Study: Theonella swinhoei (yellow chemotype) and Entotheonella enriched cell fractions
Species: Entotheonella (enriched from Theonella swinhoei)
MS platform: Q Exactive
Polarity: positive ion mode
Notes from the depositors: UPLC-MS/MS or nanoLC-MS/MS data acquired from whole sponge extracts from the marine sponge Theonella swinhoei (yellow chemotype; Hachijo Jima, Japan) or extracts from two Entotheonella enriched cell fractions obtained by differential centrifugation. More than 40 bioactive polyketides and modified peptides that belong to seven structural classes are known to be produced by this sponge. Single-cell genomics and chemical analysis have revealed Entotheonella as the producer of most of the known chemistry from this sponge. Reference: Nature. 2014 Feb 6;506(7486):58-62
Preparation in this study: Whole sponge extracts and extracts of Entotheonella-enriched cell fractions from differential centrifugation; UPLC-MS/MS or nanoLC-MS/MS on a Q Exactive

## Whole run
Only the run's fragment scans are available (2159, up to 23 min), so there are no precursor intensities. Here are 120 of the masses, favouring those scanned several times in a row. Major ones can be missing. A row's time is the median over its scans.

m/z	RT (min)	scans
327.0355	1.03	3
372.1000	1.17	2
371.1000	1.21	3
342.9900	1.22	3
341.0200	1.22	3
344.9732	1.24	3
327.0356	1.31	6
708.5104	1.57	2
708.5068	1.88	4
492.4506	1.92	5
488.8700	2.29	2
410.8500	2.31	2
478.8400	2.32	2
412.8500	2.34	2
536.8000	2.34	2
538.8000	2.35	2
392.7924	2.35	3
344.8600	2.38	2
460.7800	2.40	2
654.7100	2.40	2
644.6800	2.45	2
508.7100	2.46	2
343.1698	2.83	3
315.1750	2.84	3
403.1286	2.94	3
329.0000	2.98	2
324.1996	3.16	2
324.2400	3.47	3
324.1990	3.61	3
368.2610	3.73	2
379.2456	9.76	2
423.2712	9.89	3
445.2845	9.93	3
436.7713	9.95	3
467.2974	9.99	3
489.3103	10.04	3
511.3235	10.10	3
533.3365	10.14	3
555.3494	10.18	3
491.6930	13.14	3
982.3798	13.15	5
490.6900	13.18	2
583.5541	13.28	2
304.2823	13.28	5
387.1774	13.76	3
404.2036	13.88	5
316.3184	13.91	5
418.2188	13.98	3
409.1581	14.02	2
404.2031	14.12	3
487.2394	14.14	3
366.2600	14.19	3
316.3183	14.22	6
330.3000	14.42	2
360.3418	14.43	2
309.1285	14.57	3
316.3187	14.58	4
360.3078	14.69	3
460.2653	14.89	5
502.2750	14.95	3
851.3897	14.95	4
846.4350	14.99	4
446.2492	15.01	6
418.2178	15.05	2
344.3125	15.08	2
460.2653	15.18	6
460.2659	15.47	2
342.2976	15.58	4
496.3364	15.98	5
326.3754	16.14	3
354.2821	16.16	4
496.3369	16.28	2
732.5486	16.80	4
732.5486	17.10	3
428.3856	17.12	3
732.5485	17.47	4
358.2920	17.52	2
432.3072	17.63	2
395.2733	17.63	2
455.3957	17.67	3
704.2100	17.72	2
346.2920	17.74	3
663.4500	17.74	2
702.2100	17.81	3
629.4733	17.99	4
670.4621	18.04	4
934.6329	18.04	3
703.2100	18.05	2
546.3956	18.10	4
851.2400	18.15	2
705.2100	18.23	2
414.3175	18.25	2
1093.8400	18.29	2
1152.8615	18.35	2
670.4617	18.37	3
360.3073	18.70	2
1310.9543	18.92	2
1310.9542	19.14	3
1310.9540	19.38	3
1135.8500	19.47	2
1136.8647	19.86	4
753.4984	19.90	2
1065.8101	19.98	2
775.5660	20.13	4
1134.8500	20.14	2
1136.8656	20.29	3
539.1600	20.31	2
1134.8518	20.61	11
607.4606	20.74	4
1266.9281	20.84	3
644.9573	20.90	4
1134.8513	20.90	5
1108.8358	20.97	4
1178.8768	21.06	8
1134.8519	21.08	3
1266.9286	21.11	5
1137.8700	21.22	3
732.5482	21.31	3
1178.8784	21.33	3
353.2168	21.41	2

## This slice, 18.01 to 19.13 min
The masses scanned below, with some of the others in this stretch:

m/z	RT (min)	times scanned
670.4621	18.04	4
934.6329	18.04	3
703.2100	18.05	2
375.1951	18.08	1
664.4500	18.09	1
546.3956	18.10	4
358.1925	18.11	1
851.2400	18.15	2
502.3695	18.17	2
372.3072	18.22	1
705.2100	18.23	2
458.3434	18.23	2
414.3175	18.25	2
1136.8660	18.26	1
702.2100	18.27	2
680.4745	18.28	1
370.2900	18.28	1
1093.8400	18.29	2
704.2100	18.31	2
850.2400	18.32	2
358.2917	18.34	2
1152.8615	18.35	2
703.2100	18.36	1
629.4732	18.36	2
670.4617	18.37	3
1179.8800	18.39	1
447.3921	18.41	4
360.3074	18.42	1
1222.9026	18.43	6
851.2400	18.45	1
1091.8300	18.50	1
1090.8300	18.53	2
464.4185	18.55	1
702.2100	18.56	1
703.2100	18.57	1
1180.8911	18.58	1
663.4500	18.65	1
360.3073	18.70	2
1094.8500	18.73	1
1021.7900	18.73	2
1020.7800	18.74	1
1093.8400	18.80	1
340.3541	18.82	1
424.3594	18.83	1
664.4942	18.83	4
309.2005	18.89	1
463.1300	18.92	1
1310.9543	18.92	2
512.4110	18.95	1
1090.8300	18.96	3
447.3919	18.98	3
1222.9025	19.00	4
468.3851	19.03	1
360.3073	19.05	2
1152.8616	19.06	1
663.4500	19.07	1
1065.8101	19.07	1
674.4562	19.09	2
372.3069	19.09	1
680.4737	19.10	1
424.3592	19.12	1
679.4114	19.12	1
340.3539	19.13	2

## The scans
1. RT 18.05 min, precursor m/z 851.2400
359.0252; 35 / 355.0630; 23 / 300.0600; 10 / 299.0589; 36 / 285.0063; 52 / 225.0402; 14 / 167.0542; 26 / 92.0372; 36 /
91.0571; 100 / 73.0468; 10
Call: Likely siloxane background ion.

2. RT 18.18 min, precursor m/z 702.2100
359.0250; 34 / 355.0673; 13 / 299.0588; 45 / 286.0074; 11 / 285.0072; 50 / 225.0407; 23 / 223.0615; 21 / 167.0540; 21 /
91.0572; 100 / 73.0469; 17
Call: Likely siloxane background ion.

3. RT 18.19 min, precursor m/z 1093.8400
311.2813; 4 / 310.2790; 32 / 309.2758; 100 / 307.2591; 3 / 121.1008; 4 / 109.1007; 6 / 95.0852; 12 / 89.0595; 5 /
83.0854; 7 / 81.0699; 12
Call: Low-mass fragments fit 109.1007 C8H13+, 95.0852 C7H11+, 83.0854 C6H11+, 81.0699 C6H9+. No formula scored well. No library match.

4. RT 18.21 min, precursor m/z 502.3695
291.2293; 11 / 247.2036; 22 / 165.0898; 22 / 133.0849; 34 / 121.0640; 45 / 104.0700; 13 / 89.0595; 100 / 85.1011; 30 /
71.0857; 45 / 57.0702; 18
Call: Likely formula C27H48O7 ([M+NH4]+, ion C27H52NO7+).
Possible structures for C27H48O7 [M+NH4]+ (probability):
  CCCCCCC(C)(C)c1ccc(OCCOCCOCCOCCOCCOCCO)cc1, p=0.21
  CCCCCCCCCc1ccc(OCCOCCOCCOCCOCCOCCO)cc1, p=0.14
  other, p=0.65

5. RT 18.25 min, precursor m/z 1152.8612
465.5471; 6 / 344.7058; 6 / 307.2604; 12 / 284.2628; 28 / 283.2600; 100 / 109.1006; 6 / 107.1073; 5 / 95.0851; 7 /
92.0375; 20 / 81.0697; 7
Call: Low-mass fragments fit 109.1006 C8H13+, 95.0851 C7H11+, 81.0697 C6H9+. No formula scored well. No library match.

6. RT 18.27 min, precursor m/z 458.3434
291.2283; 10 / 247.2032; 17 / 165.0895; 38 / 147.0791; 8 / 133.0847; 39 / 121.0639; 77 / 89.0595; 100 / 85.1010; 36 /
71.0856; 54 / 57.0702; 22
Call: [M+NH4]+ of C25H44O6; a weak lead is CCCCCCCCCc1ccc(OCCOCCOCCOCCOCCO)cc1 or something close to it.
Possible structures for C25H44O6 [M+NH4]+ (probability):
  CCCCCCCCCc1ccc(OCCOCCOCCOCCOCCO)cc1, p=0.17
  CCCCCCC(C)(C)c1ccc(OCCOCCOCCOCCOCCO)cc1, p=0.13
  other, p=0.70

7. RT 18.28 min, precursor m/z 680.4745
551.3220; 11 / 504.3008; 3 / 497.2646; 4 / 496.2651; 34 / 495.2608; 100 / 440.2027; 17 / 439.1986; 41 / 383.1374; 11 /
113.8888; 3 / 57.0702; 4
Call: Tentative composition C42H67NO4P+. This spectrum alone may not be enough to confirm it.
Possible structures for C42H63O4P [M+NH4]+ (probability):
  Tris(2,4-di-tert-butylphenyl)phosphate, CC(C)(C)c1ccc(OP(=O)(Oc2ccc(C(C)(C)C)cc2C(C)(C)C)Oc2ccc(C(C)(C)C)cc2C(C)(C)C)c(C(C)(C)C)c1, p=0.43
  other, p=0.57

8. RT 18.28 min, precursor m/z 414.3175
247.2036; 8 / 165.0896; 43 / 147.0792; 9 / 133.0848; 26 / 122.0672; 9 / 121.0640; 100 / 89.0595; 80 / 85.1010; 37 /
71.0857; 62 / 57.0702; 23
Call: [M+NH4]+ of C23H40O5; a weak lead is nonoxynol 4, CCCCCCCCCc1ccc(OCCOCCOCCOCCO)cc1 or something close to it.

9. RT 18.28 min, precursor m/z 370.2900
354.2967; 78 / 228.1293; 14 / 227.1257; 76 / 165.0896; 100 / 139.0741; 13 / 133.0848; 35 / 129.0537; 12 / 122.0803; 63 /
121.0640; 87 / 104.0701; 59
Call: Low-mass fragments fit 129.0537 C6H9O3+, 122.0803 C4H12NO3+, 121.0640 C8H9O+, 104.0701 C4H10NO2+. No formula scored well. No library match.

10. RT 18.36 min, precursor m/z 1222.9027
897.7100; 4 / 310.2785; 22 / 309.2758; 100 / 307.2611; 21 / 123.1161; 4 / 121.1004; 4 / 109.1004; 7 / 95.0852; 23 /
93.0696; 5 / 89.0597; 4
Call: Likely formula C33H62O9 ([2M+NH4]+, ion C66H128NO18+). Another ion of the same compound would help confirm this.

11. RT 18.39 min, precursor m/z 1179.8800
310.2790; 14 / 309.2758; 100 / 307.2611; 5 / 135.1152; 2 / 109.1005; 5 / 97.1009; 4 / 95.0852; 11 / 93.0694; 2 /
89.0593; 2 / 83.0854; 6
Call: Low-mass fragments fit 109.1005 C8H13+, 95.0852 C7H11+, 83.0854 C6H11+. No formula scored well. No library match.

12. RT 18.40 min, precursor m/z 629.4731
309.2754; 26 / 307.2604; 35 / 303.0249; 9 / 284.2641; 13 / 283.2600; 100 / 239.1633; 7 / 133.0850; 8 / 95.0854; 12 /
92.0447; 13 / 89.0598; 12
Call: Low-mass fragments fit 133.0850 C6H13O3+, 95.0854 C7H11+, 89.0598 C4H9O2+. No formula scored well. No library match.

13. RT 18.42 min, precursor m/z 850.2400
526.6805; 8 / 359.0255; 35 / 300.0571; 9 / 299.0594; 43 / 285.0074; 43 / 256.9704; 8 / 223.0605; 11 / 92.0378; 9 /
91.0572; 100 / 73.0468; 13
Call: Likely siloxane background ion.

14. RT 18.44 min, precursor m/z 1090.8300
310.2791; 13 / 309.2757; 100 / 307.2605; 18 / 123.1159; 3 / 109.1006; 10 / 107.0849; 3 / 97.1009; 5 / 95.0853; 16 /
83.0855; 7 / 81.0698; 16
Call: Tentative composition C60H116NO15+.
Possible structures for C60H112O15 [M+NH4]+ (probability):
  CCCCCC=CCC=CCCCCCCCC(=O)OCCOCCOCCOCCOCCOCCOCCOCCOCCOCCOCCOCCOC(=O)CCCCCCCC=CCCCCCCCC (in silico), p=0.12
  other, p=0.88

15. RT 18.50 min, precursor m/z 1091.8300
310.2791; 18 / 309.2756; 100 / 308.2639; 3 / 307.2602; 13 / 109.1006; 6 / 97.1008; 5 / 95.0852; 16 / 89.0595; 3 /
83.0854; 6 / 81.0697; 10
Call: Low-mass fragments fit 109.1006 C8H13+, 95.0852 C7H11+, 83.0854 C6H11+, 81.0697 C6H9+. No formula scored well. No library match.

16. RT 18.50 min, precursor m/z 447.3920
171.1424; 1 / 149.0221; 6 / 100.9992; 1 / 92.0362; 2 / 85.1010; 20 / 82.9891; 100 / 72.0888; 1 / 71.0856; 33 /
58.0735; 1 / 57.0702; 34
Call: Likely formula C26H55O3P ([M+H]+, ion C26H56O3P+).

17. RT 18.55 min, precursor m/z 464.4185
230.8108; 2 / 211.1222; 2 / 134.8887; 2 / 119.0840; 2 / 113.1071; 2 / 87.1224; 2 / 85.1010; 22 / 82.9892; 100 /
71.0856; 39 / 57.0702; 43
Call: Tentative composition C26H59NO3P+. Another ion of the same compound would help confirm this.

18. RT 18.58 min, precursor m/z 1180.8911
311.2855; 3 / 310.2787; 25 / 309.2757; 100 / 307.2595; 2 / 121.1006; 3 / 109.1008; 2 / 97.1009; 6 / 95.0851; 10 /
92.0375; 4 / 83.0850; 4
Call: Tentative composition C64H126NO17+.
Possible structures for C64H122O17 [M+NH4]+ (probability):
  CCCCCCCCC=CCCCCCCCC(=O)OCCOCCOCCOCCOCCOCCOCCOCCOCCOCCOCCOCCOCCOCCOC(=O)CCCCCCCC=CCCCCCCCC (in silico), p=0.17
  other, p=0.83

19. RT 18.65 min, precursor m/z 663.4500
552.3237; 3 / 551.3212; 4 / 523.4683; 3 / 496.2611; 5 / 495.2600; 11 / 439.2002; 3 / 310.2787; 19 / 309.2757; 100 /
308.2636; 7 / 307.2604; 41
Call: Tentative composition C42H64O4P+.

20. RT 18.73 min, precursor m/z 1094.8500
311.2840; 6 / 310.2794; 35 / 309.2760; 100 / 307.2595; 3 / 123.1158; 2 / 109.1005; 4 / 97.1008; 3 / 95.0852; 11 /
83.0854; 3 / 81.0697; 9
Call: Low-mass fragments fit 95.0852 C7H11+, 81.0697 C6H9+. No formula scored well. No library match.

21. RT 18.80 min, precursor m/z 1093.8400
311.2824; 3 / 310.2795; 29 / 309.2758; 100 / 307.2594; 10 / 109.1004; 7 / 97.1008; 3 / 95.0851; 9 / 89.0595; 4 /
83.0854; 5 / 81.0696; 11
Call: Low-mass fragments fit 109.1004 C8H13+, 95.0851 C7H11+, 83.0854 C6H11+, 81.0696 C6H9+. No formula scored well. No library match.

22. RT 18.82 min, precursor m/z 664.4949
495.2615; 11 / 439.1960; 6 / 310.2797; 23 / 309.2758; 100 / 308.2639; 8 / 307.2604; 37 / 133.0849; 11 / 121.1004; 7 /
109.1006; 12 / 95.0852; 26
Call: Likely formula C35H66O10 ([M+NH4]+, ion C35H70NO10+).

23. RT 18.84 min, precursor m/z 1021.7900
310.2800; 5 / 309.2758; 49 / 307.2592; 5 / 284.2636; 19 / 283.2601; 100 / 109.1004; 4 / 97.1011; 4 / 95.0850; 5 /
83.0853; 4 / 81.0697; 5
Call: Low-mass fragments fit 95.0850 C7H11+, 81.0697 C6H9+. No formula scored well. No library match.

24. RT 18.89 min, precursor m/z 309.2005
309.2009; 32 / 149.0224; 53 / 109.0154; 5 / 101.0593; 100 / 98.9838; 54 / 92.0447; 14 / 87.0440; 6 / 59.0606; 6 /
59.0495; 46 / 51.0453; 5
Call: Low-mass fragments fit 101.0593 C5H9O2+, 87.0440 C4H7O2+, 59.0606 C2H7N2+, 59.0495 C3H7O+. No formula scored well. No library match.

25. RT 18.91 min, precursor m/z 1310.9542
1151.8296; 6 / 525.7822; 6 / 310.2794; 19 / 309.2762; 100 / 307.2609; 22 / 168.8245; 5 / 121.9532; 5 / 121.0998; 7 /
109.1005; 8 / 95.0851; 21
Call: Low-mass fragments fit 121.0998 C9H13+, 109.1005 C8H13+, 95.0851 C7H11+. No formula scored well. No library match.

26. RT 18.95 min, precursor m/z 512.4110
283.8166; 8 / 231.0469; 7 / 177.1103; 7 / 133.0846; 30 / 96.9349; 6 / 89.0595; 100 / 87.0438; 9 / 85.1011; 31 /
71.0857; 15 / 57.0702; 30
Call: [M+NH4]+ of C26H54O8; a weak lead is Dodecylheptaglycol, CCCCCCCCCCCCOCCOCCOCCOCCOCCOCCOCCO or something close to it. Likely class: Organooxygen compounds.

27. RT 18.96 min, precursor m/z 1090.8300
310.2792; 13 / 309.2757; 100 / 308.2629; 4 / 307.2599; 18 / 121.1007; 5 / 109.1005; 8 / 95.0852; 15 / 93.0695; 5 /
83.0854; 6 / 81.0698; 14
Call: Tentative composition C60H116NO15+.
Possible structures for C60H112O15 [M+NH4]+ (probability):
  CCCCCC=CCC=CCCCCCCCC(=O)OCCOCCOCCOCCOCCOCCOCCOCCOCCOCCOCCOCCOC(=O)CCCCCCCC=CCCCCCCCC (in silico), p=0.12
  other, p=0.88

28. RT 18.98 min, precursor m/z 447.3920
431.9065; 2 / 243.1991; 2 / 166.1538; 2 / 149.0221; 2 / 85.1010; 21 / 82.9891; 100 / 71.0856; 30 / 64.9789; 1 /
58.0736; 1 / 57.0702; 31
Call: Likely formula C26H55O3P ([M+H]+, ion C26H56O3P+).

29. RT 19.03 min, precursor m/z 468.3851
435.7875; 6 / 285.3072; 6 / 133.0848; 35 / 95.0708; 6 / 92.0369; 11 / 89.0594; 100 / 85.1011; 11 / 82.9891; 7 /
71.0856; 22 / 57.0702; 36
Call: [M+NH4]+ of C24H50O7; a weak lead is Hexaethylene glycol monododecyl ether, CCCCCCCCCCCCOCCOCCOCCOCCOCCOCCO or something close to it.

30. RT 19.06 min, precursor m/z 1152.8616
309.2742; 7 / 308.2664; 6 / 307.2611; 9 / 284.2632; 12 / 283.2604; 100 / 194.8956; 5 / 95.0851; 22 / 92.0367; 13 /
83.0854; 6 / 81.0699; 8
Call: Low-mass fragments fit 95.0851 C7H11+, 83.0854 C6H11+, 81.0699 C6H9+. No formula scored well. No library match.

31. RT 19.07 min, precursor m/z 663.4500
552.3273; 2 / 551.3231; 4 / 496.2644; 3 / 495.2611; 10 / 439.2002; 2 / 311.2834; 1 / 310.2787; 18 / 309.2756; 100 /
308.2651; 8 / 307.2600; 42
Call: Tentative composition C42H64O4P+. Some main peaks are unassigned, so the spectrum may be mixed.

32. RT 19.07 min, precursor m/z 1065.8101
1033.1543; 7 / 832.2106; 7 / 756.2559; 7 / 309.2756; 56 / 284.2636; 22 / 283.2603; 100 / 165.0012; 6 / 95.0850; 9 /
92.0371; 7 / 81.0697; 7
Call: Low-mass fragments fit 95.0850 C7H11+, 81.0697 C6H9+. No formula scored well. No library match.

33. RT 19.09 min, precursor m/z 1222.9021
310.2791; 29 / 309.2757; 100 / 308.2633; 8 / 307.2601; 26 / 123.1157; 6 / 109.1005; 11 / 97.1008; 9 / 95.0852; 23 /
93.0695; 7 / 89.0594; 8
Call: Likely formula C33H62O9 ([2M+NH4]+, ion C66H128NO18+). Another ion of the same compound would help confirm this.

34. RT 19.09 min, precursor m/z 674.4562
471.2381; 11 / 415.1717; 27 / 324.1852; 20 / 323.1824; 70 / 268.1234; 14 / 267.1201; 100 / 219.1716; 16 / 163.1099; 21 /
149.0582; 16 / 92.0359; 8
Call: Likely CC(C)(C)c1cc(CCC(=O)OCC(CO)(CO)COC(=O)CCc2cc(C(C)(C)C)c(O)c(C(C)(C)C)c2)cc(C(C)(C)C)c1O (C39H60O8, [M+NH4]+).
Possible structures for C39H60O8 [M+NH4]+ (probability):
  CC(C)(C)c1cc(CCC(=O)OCC(CO)(CO)COC(=O)CCc2cc(C(C)(C)C)c(O)c(C(C)(C)C)c2)cc(C(C)(C)C)c1O, p=0.74
  other, p=0.26

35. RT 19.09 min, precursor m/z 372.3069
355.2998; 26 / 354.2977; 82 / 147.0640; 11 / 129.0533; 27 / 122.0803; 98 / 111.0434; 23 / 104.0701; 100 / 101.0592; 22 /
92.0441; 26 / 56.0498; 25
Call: Ion formula C21H42NO4+; adduct and structure open.

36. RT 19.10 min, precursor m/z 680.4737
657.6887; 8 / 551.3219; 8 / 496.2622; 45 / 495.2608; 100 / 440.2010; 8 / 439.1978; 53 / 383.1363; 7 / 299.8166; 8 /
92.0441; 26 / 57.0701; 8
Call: Tentative composition C42H67NO4P+. This spectrum alone may not be enough to confirm it.

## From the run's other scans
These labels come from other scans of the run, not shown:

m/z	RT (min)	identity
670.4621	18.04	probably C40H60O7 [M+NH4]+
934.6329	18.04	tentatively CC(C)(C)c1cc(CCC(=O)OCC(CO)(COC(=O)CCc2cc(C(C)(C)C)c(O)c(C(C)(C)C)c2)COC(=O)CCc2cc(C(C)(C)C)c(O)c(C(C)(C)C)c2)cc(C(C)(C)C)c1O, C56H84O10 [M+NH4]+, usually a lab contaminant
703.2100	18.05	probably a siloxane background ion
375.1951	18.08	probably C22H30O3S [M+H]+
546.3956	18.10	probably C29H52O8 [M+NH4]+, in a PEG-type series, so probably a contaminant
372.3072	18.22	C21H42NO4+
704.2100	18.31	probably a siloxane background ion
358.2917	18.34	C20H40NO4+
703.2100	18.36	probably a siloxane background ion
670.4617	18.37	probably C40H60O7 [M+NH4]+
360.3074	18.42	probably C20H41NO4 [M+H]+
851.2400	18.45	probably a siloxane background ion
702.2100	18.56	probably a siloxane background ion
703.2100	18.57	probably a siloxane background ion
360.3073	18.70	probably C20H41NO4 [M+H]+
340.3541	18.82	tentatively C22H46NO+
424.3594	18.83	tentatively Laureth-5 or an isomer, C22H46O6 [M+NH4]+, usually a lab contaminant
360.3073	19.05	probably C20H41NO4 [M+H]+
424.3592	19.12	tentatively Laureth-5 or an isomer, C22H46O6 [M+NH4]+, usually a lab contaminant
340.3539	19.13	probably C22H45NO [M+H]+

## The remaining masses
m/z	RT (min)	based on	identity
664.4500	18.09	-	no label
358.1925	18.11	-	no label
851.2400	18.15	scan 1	probably a siloxane background ion
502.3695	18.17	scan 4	probably C27H48O7 [M+NH4]+, in a PEG-type series, so probably a contaminant
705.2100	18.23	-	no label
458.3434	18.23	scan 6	tentatively CCCCCCCCCc1ccc(OCCOCCOCCOCCOCCO)cc1 or an isomer, C25H44O6 [M+NH4]+, usually a lab contaminant
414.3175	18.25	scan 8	tentatively nonoxynol 4 or an isomer, C23H40O5 [M+NH4]+, usually a lab contaminant
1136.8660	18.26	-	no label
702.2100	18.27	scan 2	probably a siloxane background ion
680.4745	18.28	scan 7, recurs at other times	tentatively C42H67NO4P+ (perhaps background, or a peak's tail)
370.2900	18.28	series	likely an ethoxylated polymer, one of a series 44.026 Da apart in neutral mass
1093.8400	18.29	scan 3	no label
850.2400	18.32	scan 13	probably a siloxane background ion
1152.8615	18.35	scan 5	no label
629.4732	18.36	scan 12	no label
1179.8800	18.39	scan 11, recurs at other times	no label (perhaps background, or a peak's tail)
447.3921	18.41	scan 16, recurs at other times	probably C26H55O3P [M+H]+ (perhaps background, or a peak's tail)
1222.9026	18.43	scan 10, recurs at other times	probably C33H62O9 [2M+NH4]+ (perhaps background, or a peak's tail)
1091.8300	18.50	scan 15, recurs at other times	no label (perhaps background, or a peak's tail)
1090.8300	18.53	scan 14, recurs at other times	tentatively C60H116NO15+ (perhaps background, or a peak's tail)
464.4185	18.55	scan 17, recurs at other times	tentatively C26H59NO3P+ (perhaps background, or a peak's tail)
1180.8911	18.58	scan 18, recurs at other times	tentatively C64H126NO17+ (perhaps background, or a peak's tail)
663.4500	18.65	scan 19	tentatively C42H64O4P+
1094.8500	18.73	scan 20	no label
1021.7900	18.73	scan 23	no label
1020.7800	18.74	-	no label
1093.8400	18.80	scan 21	no label
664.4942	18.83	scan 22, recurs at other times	probably C35H66O10 [M+NH4]+ (perhaps background, or a peak's tail)
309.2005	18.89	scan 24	no label
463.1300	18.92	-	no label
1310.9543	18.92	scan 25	no label
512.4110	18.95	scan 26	tentatively Dodecylheptaglycol or an isomer, C26H54O8 [M+NH4]+, usually a lab contaminant
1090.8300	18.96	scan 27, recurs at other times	tentatively C60H116NO15+ (perhaps background, or a peak's tail)
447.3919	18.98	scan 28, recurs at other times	probably C26H55O3P [M+H]+ (perhaps background, or a peak's tail)
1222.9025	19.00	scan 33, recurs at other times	probably C33H62O9 [2M+NH4]+ (perhaps background, or a peak's tail)
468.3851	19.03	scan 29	tentatively Hexaethylene glycol monododecyl ether or an isomer, C24H50O7 [M+NH4]+, usually a lab contaminant
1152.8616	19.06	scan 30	no label
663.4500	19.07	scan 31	tentatively C42H64O4P+ (the spectrum may be mixed)
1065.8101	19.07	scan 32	no label
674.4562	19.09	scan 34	likely CC(C)(C)c1cc(CCC(=O)OCC(CO)(CO)COC(=O)CCc2cc(C(C)(C)C)c(O)c(C(C)(C)C)c2)cc(C(C)(C)C)c1O, C39H60O8 [M+NH4]+, usually a lab contaminant
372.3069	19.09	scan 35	C21H42NO4+
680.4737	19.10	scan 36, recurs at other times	tentatively C42H67NO4P+ (perhaps background, or a peak's tail)
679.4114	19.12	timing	probably [M+Na]+ of the molecule that gives 674.4562 (C39H60O8), usually a lab contaminant

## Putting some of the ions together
- At 19.09 min, 2 masses probably come from one molecule, likely CC(C)(C)c1cc(CCC(=O)OCC(CO)(CO)COC(=O)CCc2cc(C(C)(C)C)c(O)c(C(C)(C)C)c2)cc(C(C)(C)C)c1O (C39H60O8), usually a lab contaminant: 674.4562 [M+NH4]+ and 679.4114 [M+Na]+.